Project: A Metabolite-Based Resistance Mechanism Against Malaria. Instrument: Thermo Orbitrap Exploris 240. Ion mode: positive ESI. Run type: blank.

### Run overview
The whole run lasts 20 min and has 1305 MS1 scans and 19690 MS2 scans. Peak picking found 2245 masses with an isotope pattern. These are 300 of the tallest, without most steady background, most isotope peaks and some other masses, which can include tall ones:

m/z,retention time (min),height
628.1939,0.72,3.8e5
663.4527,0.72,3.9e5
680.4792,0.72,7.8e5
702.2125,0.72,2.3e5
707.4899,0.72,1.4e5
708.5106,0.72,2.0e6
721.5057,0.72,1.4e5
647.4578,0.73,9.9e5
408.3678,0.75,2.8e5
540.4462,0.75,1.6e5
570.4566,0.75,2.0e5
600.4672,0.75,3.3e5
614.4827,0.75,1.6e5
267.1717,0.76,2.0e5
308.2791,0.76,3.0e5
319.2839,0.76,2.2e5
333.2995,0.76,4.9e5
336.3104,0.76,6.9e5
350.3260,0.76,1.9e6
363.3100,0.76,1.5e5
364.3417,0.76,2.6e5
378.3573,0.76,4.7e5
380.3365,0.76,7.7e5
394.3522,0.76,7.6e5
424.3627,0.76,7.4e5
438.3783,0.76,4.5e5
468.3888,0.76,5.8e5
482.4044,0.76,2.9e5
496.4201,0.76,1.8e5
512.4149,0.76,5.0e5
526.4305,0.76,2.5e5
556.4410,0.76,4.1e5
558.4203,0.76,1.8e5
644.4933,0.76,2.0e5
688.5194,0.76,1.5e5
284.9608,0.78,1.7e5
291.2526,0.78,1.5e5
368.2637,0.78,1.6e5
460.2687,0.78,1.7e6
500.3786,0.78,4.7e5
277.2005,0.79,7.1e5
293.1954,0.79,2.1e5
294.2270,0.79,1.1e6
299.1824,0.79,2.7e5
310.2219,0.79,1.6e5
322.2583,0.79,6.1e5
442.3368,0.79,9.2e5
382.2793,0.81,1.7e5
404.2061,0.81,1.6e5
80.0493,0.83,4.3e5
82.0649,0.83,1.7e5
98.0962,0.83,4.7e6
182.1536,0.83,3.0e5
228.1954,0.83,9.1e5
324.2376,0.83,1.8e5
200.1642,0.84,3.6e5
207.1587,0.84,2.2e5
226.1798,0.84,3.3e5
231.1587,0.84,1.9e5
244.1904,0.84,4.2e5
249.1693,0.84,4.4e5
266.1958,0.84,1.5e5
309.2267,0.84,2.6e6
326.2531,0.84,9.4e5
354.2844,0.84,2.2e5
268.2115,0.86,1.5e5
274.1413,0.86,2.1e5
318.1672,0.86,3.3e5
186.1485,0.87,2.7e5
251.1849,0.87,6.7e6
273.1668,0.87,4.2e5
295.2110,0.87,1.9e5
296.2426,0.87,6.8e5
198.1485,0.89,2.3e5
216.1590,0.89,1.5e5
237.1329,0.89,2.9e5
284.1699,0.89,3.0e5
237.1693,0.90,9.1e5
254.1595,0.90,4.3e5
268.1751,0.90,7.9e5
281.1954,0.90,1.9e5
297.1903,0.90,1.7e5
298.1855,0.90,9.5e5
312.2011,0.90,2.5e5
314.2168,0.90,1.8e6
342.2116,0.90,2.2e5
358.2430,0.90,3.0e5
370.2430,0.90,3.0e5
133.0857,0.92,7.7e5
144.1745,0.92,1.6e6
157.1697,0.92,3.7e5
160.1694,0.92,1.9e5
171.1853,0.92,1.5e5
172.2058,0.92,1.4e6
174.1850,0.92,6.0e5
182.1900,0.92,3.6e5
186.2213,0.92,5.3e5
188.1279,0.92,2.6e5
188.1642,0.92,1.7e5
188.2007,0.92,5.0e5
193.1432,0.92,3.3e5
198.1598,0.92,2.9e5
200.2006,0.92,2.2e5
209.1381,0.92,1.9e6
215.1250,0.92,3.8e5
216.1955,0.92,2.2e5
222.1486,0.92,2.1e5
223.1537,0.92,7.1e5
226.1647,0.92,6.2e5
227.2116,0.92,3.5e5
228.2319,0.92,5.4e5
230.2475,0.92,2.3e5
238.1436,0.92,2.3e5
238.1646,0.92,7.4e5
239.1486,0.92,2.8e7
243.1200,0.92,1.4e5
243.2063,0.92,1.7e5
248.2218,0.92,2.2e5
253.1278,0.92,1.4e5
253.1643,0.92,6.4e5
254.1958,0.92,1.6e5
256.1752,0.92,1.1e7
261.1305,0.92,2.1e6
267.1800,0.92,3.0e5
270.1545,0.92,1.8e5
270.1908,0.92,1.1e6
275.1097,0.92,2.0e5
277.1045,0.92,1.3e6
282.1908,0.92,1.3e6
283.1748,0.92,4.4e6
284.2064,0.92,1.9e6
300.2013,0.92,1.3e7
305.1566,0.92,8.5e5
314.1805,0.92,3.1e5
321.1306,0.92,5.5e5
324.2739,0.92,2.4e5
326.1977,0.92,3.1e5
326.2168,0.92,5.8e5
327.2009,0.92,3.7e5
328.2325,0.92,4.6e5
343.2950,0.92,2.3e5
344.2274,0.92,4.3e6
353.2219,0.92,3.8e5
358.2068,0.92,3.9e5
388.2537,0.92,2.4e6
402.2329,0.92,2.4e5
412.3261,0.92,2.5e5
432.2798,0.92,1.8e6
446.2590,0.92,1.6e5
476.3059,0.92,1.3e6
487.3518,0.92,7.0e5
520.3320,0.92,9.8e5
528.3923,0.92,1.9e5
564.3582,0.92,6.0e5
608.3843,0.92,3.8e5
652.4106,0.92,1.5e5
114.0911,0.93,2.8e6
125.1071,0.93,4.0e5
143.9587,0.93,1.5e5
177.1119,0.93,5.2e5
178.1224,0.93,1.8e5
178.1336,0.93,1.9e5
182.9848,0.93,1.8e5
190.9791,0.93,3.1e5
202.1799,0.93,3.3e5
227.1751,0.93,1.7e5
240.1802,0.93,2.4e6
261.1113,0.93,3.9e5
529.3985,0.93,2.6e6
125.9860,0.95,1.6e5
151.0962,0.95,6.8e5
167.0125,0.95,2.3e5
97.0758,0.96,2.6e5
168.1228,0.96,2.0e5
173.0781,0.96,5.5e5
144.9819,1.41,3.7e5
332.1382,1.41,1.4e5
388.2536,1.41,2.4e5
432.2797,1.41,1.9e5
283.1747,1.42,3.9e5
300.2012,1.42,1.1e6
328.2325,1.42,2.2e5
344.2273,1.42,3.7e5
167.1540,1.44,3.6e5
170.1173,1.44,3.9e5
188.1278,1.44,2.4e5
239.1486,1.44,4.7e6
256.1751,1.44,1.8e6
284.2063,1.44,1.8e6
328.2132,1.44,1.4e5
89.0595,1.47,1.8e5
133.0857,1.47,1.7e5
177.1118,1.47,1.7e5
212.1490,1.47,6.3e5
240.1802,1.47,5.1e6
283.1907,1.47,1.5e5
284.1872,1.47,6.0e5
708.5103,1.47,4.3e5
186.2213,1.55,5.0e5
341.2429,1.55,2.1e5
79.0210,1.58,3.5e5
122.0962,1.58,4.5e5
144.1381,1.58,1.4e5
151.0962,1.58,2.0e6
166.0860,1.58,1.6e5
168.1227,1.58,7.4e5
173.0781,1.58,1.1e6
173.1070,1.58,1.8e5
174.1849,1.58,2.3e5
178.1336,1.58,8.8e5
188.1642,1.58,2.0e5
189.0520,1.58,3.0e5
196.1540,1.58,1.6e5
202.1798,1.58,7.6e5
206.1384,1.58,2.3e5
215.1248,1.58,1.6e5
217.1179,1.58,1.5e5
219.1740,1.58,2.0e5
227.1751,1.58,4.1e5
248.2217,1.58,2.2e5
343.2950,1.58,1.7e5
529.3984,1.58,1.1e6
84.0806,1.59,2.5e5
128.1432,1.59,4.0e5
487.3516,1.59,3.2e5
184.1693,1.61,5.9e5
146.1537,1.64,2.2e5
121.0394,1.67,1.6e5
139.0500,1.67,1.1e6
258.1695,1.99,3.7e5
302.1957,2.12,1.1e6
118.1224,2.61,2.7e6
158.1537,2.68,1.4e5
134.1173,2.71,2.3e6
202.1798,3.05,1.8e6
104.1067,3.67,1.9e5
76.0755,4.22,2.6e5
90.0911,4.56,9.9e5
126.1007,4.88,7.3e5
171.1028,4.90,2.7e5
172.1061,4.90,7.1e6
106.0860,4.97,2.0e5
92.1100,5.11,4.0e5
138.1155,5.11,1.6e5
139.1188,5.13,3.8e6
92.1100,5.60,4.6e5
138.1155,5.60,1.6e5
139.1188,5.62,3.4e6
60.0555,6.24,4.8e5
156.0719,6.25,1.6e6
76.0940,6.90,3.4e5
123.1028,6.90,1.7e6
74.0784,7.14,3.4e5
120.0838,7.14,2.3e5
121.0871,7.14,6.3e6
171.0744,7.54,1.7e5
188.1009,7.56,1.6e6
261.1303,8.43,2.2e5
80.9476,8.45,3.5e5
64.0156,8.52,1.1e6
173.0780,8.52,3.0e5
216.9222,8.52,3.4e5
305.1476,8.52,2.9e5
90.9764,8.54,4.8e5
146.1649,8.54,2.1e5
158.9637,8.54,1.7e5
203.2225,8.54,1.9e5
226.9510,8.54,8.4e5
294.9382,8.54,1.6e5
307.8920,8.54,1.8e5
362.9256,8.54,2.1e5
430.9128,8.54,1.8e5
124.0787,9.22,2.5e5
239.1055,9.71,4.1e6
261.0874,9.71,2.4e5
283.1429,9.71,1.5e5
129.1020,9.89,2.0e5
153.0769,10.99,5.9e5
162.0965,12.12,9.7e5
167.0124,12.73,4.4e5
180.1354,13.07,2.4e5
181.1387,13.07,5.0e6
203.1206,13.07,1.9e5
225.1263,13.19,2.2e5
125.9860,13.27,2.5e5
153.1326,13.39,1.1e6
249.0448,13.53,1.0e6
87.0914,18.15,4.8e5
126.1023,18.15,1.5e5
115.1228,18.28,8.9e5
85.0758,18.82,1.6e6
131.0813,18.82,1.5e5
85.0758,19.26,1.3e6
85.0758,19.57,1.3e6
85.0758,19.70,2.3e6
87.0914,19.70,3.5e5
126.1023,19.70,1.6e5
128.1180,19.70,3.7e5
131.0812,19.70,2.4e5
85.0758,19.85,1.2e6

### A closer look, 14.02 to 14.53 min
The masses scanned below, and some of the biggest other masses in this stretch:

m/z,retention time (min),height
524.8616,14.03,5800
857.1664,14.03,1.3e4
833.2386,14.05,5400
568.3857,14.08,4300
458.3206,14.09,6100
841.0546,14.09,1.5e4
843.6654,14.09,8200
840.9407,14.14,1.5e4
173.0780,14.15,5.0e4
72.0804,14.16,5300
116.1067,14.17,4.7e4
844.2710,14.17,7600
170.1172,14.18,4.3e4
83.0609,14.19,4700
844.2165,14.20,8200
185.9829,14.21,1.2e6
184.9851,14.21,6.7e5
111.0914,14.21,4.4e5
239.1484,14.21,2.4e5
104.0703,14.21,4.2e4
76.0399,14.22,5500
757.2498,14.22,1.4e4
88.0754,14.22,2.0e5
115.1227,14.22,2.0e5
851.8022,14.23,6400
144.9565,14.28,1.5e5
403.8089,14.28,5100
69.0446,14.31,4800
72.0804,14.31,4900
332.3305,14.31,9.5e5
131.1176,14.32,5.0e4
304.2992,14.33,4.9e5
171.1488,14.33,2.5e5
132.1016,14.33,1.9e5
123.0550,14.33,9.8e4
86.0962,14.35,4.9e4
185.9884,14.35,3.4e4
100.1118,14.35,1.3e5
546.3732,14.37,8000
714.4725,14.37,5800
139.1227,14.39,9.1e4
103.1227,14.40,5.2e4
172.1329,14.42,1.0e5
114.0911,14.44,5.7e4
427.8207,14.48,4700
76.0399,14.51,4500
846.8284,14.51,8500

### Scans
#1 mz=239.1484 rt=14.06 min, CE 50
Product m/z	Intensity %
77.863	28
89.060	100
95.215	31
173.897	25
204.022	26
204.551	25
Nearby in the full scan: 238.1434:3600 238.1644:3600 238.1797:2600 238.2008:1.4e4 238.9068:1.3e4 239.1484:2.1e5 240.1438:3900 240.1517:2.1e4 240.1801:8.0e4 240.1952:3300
Composition C10H23O6+; not identified further. Some main peaks are unassigned, so the spectrum may be mixed.

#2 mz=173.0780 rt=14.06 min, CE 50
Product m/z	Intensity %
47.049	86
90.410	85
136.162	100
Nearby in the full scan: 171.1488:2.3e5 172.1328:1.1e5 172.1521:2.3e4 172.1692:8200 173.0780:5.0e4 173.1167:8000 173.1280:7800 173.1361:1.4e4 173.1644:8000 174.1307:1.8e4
Composition C6H14NaO4+; not identified further. This ion alone may not settle the call.

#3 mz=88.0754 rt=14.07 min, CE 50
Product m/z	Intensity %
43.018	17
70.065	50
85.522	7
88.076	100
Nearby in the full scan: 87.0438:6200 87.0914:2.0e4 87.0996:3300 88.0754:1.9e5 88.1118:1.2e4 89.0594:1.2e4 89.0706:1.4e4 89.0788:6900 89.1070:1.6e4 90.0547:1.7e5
C4H10NO+; most likely C4H9NO as [M+H]+. No structure assigned. Estimated probability 0.88.
Chance of each structure for C4H9NO [M+H]+: 0.24 Dimethylacetamide, CC(=O)N(C)C; 0.07 3-aminobutan-2-one, CC(=O)C(C)N; 0.04 pyrrolidin-3-ol, OC1CCNC1; 0.03 2-(1-Aziridinyl)ethanol, OCCN1CC1; 0.62 something else
Annotated peaks: 43.018 C2H3O+; 70.065 C4H8N+; 88.076 C4H10NO+ (precursor)

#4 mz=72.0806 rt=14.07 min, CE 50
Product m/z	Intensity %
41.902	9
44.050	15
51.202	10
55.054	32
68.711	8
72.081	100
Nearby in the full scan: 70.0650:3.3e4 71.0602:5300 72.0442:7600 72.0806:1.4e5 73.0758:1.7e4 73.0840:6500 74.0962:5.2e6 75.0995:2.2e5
C4H10N+; most likely C4H9N as [M+H]+. No structure assigned. Estimated probability 0.74.
Chance of each structure for C4H9N [M+H]+: 0.13 Pyrrolidine, C1CCNC1; 0.87 something else
Annotated peaks: 44.050 C2H6N+; 55.054 C4H7+; 72.081 C4H10N+ (precursor)

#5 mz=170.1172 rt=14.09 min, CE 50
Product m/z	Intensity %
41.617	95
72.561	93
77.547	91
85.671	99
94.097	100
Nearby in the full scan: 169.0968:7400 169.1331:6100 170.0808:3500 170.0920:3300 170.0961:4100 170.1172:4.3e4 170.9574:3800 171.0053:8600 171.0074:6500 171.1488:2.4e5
Composition C9H16NO2+; not identified further. A better scan would help confirm this. Some main peaks are unassigned, so the spectrum may be mixed.

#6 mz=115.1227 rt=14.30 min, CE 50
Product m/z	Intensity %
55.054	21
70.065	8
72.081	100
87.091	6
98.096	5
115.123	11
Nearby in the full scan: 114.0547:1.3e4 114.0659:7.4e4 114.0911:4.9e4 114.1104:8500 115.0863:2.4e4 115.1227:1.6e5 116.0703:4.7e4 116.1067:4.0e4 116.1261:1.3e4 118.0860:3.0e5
C6H15N2+; most likely C6H14N2 as [M+H]+. No structure assigned. Estimated probability 0.74.
Chance of each structure for C6H14N2 [M+H]+: 0.05 2,4,5-trimethylimidazolidine, CC1NC(C)C(C)N1; 0.04 2-methyl-1,3-diazepane, CC1NCCCCN1; 0.04 N'-ethenylbutane-1,4-diamine, C=CNCCCCN; 0.03 2-(aziridin-1-yl)-2-methylpropan-1-amine, CC(C)(CN)N1CC1; 0.84 something else
Annotated peaks: 55.054 C4H7+; 70.065 C4H8N+; 72.081 C4H10N+; 87.091 C4H11N2+; 98.096 C6H12N+; 115.123 C6H15N2+ (precursor)

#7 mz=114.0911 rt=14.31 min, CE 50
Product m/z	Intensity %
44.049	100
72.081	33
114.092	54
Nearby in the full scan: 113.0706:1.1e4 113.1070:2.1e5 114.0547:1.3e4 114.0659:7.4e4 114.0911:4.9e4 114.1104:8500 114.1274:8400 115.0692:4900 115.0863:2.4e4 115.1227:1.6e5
Composition C6H12NO+; not identified further. Estimated probability 0.96.
Annotated peaks: 44.049 C2H6N+; 72.081 C4H10N+; 114.092 C6H12NO+ (precursor)

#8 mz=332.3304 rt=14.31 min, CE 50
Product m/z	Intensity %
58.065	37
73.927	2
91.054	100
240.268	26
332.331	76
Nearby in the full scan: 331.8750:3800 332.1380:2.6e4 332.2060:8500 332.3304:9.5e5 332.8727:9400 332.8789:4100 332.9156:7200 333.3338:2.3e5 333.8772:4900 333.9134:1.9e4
Benzyl-dimethyl-tetradecylammonium, CCCCCCCCCCCCCC[N+](C)(C)Cc1ccccc1 or a close isomer (C23H42N, [M]+). Estimated probability 0.97. Class: Benzene and substituted derivatives.
Annotated peaks: 58.065 C3H8N+; 91.054 C7H7+; 240.268 C16H34N+; 332.331 C23H42N+ (precursor)

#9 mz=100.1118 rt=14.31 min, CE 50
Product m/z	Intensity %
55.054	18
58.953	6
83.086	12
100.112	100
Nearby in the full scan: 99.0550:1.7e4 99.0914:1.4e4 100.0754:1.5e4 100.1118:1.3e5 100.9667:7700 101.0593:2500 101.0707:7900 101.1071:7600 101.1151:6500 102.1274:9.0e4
Composition C6H14N+; not identified further. Estimated probability 1.00. Class: Organonitrogen compounds.
Annotated peaks: 55.054 C4H7+; 83.086 C6H11+; 100.112 C6H14N+ (precursor)

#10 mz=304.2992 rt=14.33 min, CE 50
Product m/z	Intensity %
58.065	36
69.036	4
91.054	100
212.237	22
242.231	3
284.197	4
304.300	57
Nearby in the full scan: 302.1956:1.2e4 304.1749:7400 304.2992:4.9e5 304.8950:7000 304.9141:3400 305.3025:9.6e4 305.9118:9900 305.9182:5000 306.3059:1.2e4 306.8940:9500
Composition C21H38N+; not identified further. Estimated probability 1.00. Class: Benzene and substituted derivatives.
Annotated peaks: 58.065 C3H8N+; 91.054 C7H7+; 212.237 C14H30N+; 304.300 C21H38N+ (precursor)

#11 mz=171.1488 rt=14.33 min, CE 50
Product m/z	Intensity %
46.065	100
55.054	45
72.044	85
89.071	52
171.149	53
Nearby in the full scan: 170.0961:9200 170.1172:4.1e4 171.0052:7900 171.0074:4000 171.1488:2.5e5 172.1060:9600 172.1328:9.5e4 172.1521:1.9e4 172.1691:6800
C9H19N2O+; most likely C9H18N2O as [M+H]+. No structure assigned. Estimated probability 0.99. Class: Organic carbonic acids and derivatives.
Chance of each structure for C9H18N2O [M+H]+: 0.31 3-Cyclohexyl-1,1-dimethylurea, CN(C)C(=O)NC1CCCCC1; 0.69 something else
Annotated peaks: 46.065 C2H8N+; 55.054 C4H7+; 72.044 C3H6NO+; 89.071 C3H9N2O+; 171.149 C9H19N2O+ (precursor)

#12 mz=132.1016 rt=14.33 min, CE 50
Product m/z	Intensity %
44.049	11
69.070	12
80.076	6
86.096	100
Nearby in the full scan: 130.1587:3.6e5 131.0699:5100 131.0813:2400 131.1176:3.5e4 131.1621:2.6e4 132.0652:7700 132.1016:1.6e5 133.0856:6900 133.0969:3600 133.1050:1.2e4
[M+H]+ of C6H13NO2; probably Leucine, CC(C)CC(N)C(=O)O or a near isomer. Estimated probability 0.82. Class: Carboxylic acids and derivatives.
Annotated peaks: 44.049 C2H6N+; 69.070 C5H9+; 86.096 C5H12N+

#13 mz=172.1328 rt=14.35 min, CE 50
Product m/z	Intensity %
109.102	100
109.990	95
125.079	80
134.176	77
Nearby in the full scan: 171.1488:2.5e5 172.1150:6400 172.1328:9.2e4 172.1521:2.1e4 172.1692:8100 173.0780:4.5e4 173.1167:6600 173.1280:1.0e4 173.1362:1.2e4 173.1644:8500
Composition C9H18NO2+; not identified further. Some main peaks are unassigned, so the spectrum may be mixed.

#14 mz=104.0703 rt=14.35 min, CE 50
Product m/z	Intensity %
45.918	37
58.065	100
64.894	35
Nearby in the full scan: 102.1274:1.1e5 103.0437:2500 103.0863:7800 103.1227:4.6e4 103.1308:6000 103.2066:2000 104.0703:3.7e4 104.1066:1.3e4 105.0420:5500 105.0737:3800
C4H10NO2+; most likely C4H9NO2 as [M+H]+. No structure assigned. Estimated probability 0.70. Class: Carboxylic acids and derivatives.
Chance of each structure for C4H9NO2 [M+H]+: 0.26 Dimethylglycine, CN(C)CC(=O)O; 0.06 N-Ethylglycine, CCNCC(=O)O; 0.04 Methyl L-alaninate, COC(=O)C(C)N; 0.64 something else
Annotated peaks: 58.065 C3H8N+

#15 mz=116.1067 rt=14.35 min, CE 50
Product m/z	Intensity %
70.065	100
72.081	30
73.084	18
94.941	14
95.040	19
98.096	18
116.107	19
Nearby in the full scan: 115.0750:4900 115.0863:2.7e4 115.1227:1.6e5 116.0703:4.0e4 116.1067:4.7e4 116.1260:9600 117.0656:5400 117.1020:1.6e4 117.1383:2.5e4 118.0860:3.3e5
Composition C6H14NO+; not identified further. Estimated probability 1.00.
Annotated peaks: 70.065 C4H8N+; 72.081 C4H10N+; 98.096 C6H12N+; 116.107 C6H14NO+ (precursor)

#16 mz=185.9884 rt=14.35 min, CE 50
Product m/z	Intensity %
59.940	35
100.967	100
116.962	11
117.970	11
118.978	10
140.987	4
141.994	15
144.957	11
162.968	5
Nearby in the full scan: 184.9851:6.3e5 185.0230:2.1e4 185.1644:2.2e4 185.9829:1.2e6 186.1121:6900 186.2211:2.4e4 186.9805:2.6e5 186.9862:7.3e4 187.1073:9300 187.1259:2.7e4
Reads as inorganic or metal-containing ion. Estimated probability 0.80. The spectrum may be mixed.

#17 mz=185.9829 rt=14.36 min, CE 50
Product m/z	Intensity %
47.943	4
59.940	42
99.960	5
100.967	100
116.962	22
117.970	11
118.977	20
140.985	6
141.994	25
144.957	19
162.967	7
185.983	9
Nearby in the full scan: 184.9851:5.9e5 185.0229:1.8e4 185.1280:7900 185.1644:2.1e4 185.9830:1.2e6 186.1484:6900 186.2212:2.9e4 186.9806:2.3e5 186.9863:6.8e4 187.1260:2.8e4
Reads as inorganic or metal-containing ion. Estimated probability 0.80.

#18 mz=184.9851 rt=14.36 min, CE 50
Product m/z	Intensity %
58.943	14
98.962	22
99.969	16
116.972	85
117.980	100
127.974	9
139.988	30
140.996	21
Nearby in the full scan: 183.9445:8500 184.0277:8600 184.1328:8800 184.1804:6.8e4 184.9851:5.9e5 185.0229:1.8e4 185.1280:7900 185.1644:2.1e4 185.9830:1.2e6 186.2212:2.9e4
Reads as inorganic or metal-containing ion. Estimated probability 0.80.

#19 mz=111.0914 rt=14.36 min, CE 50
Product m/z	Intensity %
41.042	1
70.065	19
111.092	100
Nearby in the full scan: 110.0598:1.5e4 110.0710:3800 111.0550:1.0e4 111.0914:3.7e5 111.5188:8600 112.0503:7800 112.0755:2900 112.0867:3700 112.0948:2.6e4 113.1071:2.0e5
Composition C6H11N2+; not identified further. A better scan would help confirm this. Estimated probability 0.97.
Annotated peaks: 70.065 C4H8N+; 111.092 C6H11N2+ (precursor)

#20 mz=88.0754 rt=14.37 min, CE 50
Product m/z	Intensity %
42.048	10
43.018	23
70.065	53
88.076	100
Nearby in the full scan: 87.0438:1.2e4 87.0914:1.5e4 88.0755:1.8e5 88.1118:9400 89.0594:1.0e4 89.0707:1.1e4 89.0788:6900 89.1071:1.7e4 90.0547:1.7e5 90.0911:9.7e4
C4H10NO+; most likely C4H9NO as [M+H]+. No structure assigned. Estimated probability 0.92.
Annotated peaks: 43.018 C2H3O+; 70.065 C4H8N+; 88.076 C4H10NO+ (precursor)

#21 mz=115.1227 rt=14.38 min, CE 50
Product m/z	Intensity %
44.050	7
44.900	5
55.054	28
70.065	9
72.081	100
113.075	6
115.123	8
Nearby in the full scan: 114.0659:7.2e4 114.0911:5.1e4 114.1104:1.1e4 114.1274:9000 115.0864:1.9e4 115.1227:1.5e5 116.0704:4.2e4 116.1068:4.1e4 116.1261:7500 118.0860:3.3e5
C6H15N2+; most likely C6H14N2 as [M+H]+. No structure assigned. Estimated probability 0.74.
Chance of each structure for C6H14N2 [M+H]+: 0.05 2,4,5-trimethylimidazolidine, CC1NC(C)C(C)N1; 0.04 2-methyl-1,3-diazepane, CC1NCCCCN1; 0.04 N'-ethenylbutane-1,4-diamine, C=CNCCCCN; 0.03 2-(aziridin-1-yl)-2-methylpropan-1-amine, CC(C)(CN)N1CC1; 0.84 something else
Annotated peaks: 44.050 C2H6N+; 55.054 C4H7+; 70.065 C4H8N+; 72.081 C4H10N+; 115.123 C6H15N2+ (precursor)

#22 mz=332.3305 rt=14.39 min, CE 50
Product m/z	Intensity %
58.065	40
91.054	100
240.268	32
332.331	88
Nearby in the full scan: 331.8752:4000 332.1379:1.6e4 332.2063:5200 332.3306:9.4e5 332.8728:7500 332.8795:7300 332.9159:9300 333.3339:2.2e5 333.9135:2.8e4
Benzyl-dimethyl-tetradecylammonium, CCCCCCCCCCCCCC[N+](C)(C)Cc1ccccc1 or a close isomer (C23H42N, [M]+). Estimated probability 0.97. Class: Benzene and substituted derivatives.
Annotated peaks: 58.065 C3H8N+; 91.054 C7H7+; 240.268 C16H34N+; 332.331 C23H42N+ (precursor)

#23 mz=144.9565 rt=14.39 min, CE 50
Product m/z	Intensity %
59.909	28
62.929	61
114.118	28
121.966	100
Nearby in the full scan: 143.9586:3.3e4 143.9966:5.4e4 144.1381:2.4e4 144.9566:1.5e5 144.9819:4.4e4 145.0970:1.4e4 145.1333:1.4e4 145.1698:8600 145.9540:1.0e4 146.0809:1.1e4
Reads as inorganic or metal-containing ion. Estimated probability 0.65.

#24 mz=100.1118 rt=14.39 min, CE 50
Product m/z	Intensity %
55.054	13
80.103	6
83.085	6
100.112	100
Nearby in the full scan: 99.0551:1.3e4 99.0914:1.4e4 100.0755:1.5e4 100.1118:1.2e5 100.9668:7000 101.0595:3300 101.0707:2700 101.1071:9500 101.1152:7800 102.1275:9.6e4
Composition C6H14N+; not identified further. Estimated probability 1.00.
Annotated peaks: 55.054 C4H7+; 83.085 C6H11+; 100.112 C6H14N+ (precursor)

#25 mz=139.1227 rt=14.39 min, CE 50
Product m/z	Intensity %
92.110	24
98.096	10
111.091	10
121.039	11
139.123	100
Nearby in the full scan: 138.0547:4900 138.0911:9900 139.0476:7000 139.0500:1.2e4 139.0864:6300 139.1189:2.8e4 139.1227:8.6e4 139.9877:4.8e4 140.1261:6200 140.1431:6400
Composition C8H15N2+; not identified further.

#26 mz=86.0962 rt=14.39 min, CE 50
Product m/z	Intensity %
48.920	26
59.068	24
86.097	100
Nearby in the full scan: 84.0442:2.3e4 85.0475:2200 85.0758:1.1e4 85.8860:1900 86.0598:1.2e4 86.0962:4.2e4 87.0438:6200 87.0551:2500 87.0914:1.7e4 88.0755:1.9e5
Composition C5H12N+; not identified further. A better scan would help confirm this.

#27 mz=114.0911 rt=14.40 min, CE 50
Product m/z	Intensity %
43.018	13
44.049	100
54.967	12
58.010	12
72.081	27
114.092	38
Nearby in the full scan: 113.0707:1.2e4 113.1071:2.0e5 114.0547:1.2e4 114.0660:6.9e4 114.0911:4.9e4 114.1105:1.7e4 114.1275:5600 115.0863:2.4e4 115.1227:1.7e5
C6H12NO+; most likely C6H11NO as [M+H]+. No structure assigned. Estimated probability 0.86. The spectrum may be mixed.
Chance of each structure for C6H11NO [M+H]+: 0.09 1-(2,3-dimethylaziridin-1-yl)ethanone, CC(=O)N1C(C)C1C; 0.06 1-(2,2-dimethylaziridin-1-yl)ethanone, CC(=O)N1CC1(C)C; 0.85 something else
Annotated peaks: 43.018 C2H3O+; 44.049 C2H6N+; 72.081 C4H10N+; 114.092 C6H12NO+ (precursor)

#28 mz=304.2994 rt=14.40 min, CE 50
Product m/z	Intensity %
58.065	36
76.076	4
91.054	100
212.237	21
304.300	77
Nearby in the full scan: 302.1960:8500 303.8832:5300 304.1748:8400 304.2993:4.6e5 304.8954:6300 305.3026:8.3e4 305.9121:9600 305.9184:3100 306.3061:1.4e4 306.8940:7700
Benzododecinium, CCCCCCCCCCCC[N+](C)(C)Cc1ccccc1 or a close isomer (C21H38N, [M]+). Estimated probability 0.97. Class: Benzene and substituted derivatives.
Annotated peaks: 58.065 C3H8N+; 91.054 C7H7+; 212.237 C14H30N+; 304.300 C21H38N+ (precursor)

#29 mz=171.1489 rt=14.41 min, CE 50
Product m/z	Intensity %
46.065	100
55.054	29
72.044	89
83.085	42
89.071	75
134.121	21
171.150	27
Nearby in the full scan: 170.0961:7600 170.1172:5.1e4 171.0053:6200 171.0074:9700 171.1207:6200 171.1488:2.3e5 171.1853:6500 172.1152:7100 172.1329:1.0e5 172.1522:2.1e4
C9H18N2O, seen as [M+H]+; assigned to 3-Cyclohexyl-1,1-dimethylurea, CN(C)C(=O)NC1CCCCC1. Estimated probability 0.92. Class: Organic carbonic acids and derivatives.
Chance of each structure for C9H18N2O [M+H]+: 0.92 3-Cyclohexyl-1,1-dimethylurea, CN(C)C(=O)NC1CCCCC1; 0.08 something else
Annotated peaks: 46.065 C2H8N+; 55.054 C4H7+; 72.044 C3H6NO+; 83.085 C6H11+ (*C1CCCCC1); 89.071 C3H9N2O+; 171.150 C9H19N2O+ (precursor)

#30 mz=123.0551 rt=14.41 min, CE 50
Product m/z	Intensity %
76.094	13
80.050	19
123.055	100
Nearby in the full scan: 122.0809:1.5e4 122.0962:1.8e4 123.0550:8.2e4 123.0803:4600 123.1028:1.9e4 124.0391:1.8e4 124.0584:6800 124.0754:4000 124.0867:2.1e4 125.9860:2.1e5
C6H7N2O+; most likely C6H6N2O as [M+H]+. No structure assigned. A better scan would help confirm this. Estimated probability 0.88.
Chance of each structure for C6H6N2O [M+H]+: 0.44 Nicotinamide, NC(=O)c1cccnc1; 0.24 Isonicotinamide, NC(=O)c1ccncc1; 0.32 something else
Annotated peaks: 80.050 C5H6N+; 123.055 C6H7N2O+ (precursor)

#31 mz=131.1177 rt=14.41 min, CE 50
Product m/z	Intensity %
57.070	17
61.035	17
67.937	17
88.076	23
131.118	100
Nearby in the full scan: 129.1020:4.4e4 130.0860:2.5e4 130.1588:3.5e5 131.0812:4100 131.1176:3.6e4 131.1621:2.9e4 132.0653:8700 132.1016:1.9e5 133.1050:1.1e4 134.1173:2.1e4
C6H15N2O+; most likely C6H14N2O as [M+H]+. No structure assigned. Estimated probability 0.73.
Chance of each structure for C6H14N2O [M+H]+: 0.25 Methyl-n-amylnitrosamine, CCCCCN(C)N=O; 0.75 something else
Annotated peaks: 57.070 C4H9+; 88.076 C4H10NO+; 131.118 C6H15N2O+ (precursor)

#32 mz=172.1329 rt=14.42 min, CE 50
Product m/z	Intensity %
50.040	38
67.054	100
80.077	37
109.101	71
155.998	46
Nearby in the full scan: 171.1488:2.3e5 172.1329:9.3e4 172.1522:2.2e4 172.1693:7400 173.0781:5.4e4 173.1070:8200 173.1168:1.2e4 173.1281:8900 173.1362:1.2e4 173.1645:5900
Composition C9H18NO2+; not identified further. Estimated probability 0.99.
Annotated peaks: 67.054 C5H7+; 109.101 C8H13+

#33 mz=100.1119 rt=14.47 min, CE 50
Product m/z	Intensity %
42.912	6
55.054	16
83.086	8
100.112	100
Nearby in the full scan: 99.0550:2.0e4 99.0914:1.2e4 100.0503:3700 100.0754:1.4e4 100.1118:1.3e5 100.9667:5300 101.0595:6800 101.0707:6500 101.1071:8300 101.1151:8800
Composition C6H14N+; not identified further. Estimated probability 1.00.
Annotated peaks: 55.054 C4H7+; 83.086 C6H11+; 100.112 C6H14N+ (precursor)

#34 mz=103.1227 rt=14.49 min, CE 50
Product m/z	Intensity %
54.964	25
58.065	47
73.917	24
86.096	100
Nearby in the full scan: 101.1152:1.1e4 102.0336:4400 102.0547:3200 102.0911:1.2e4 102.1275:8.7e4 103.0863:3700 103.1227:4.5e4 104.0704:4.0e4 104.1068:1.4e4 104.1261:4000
C5H15N2+; most likely C5H14N2 as [M+H]+. No structure assigned. Estimated probability 0.96. Class: Organonitrogen compounds.
Chance of each structure for C5H14N2 [M+H]+: 0.25 Dimethylaminopropylamine, CN(C)CCCN; 0.05 Cadaverine, NCCCCCN; 0.03 N'-ethylpropane-1,3-diamine, CCNCCCN; 0.67 something else
Annotated peaks: 58.065 C3H8N+; 86.096 C5H12N+

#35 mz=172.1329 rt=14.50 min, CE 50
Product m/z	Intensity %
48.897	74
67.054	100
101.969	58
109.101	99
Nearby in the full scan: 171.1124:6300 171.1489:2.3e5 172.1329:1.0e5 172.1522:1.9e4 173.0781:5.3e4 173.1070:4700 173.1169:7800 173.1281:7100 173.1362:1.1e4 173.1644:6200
Composition C9H18NO2+; not identified further. Estimated probability 0.99.
Annotated peaks: 67.054 C5H7+; 109.101 C8H13+

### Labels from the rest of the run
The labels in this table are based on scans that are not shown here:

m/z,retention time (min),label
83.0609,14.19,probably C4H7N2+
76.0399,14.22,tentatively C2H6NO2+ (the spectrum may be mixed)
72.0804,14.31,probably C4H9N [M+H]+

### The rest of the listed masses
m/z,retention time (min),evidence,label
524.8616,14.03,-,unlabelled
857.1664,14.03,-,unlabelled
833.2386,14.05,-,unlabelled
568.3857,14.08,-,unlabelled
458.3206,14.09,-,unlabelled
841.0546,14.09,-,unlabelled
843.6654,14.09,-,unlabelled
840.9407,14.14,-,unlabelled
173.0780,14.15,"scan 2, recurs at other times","probably C6H14NaO4+ (perhaps background, or a peak's tail)"
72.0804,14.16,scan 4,probably C4H9N [M+H]+
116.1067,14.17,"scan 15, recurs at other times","C6H14NO+ (perhaps background, or a peak's tail)"
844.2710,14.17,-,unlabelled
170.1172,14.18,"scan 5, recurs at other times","probably C9H16NO2+ (the spectrum may be mixed) (perhaps background, or a peak's tail)"
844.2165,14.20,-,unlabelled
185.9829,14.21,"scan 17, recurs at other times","probably an inorganic or metal-containing ion (perhaps background, or a peak's tail)"
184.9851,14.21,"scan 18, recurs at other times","probably an inorganic or metal-containing ion (perhaps background, or a peak's tail)"
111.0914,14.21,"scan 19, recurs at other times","probably C6H11N2+ (perhaps background, or a peak's tail)"
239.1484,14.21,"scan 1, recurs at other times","probably C10H23O6+ (the spectrum may be mixed) (perhaps background, or a peak's tail)"
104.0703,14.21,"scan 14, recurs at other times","probably C4H9NO2 [M+H]+ (perhaps background, or a peak's tail)"
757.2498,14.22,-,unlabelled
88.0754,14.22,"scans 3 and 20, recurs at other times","probably C4H9NO [M+H]+ (perhaps background, or a peak's tail)"
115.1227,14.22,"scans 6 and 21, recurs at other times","probably C6H14N2 [M+H]+ (perhaps background, or a peak's tail)"
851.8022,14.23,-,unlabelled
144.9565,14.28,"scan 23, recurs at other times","probably an inorganic or metal-containing ion (perhaps background, or a peak's tail)"
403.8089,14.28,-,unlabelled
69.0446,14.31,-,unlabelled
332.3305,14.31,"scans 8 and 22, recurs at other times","Benzyl-dimethyl-tetradecylammonium or an isomer, C23H42N [M]+, usually a lab contaminant (perhaps background, or a peak's tail)"
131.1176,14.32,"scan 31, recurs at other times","probably C6H14N2O [M+H]+ (perhaps background, or a peak's tail)"
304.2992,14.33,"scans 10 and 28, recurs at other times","Benzododecinium or an isomer, C21H38N [M]+, usually a lab contaminant (perhaps background, or a peak's tail)"
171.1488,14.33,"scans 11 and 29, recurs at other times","3-Cyclohexyl-1,1-dimethylurea, C9H18N2O [M+H]+ (perhaps background, or a peak's tail)"
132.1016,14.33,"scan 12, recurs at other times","likely Leucine or an isomer, C6H13NO2 [M+H]+ (perhaps background, or a peak's tail)"
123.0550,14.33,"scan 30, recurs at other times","probably C6H6N2O [M+H]+ (perhaps background, or a peak's tail)"
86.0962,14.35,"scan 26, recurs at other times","probably C5H12N+ (perhaps background, or a peak's tail)"
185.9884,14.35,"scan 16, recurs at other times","probably an inorganic or metal-containing ion (perhaps background, or a peak's tail)"
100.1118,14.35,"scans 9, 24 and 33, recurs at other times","C6H14N+ (perhaps background, or a peak's tail)"
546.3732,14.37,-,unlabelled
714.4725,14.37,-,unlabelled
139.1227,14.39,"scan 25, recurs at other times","probably C8H15N2+ (perhaps background, or a peak's tail)"
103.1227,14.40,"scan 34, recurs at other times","probably C5H14N2 [M+H]+ (perhaps background, or a peak's tail)"
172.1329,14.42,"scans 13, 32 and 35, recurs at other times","probably C9H18NO2+ (the spectrum may be mixed) (perhaps background, or a peak's tail)"
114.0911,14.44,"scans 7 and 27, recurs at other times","probably C6H11NO [M+H]+ (the spectrum may be mixed) (perhaps background, or a peak's tail)"
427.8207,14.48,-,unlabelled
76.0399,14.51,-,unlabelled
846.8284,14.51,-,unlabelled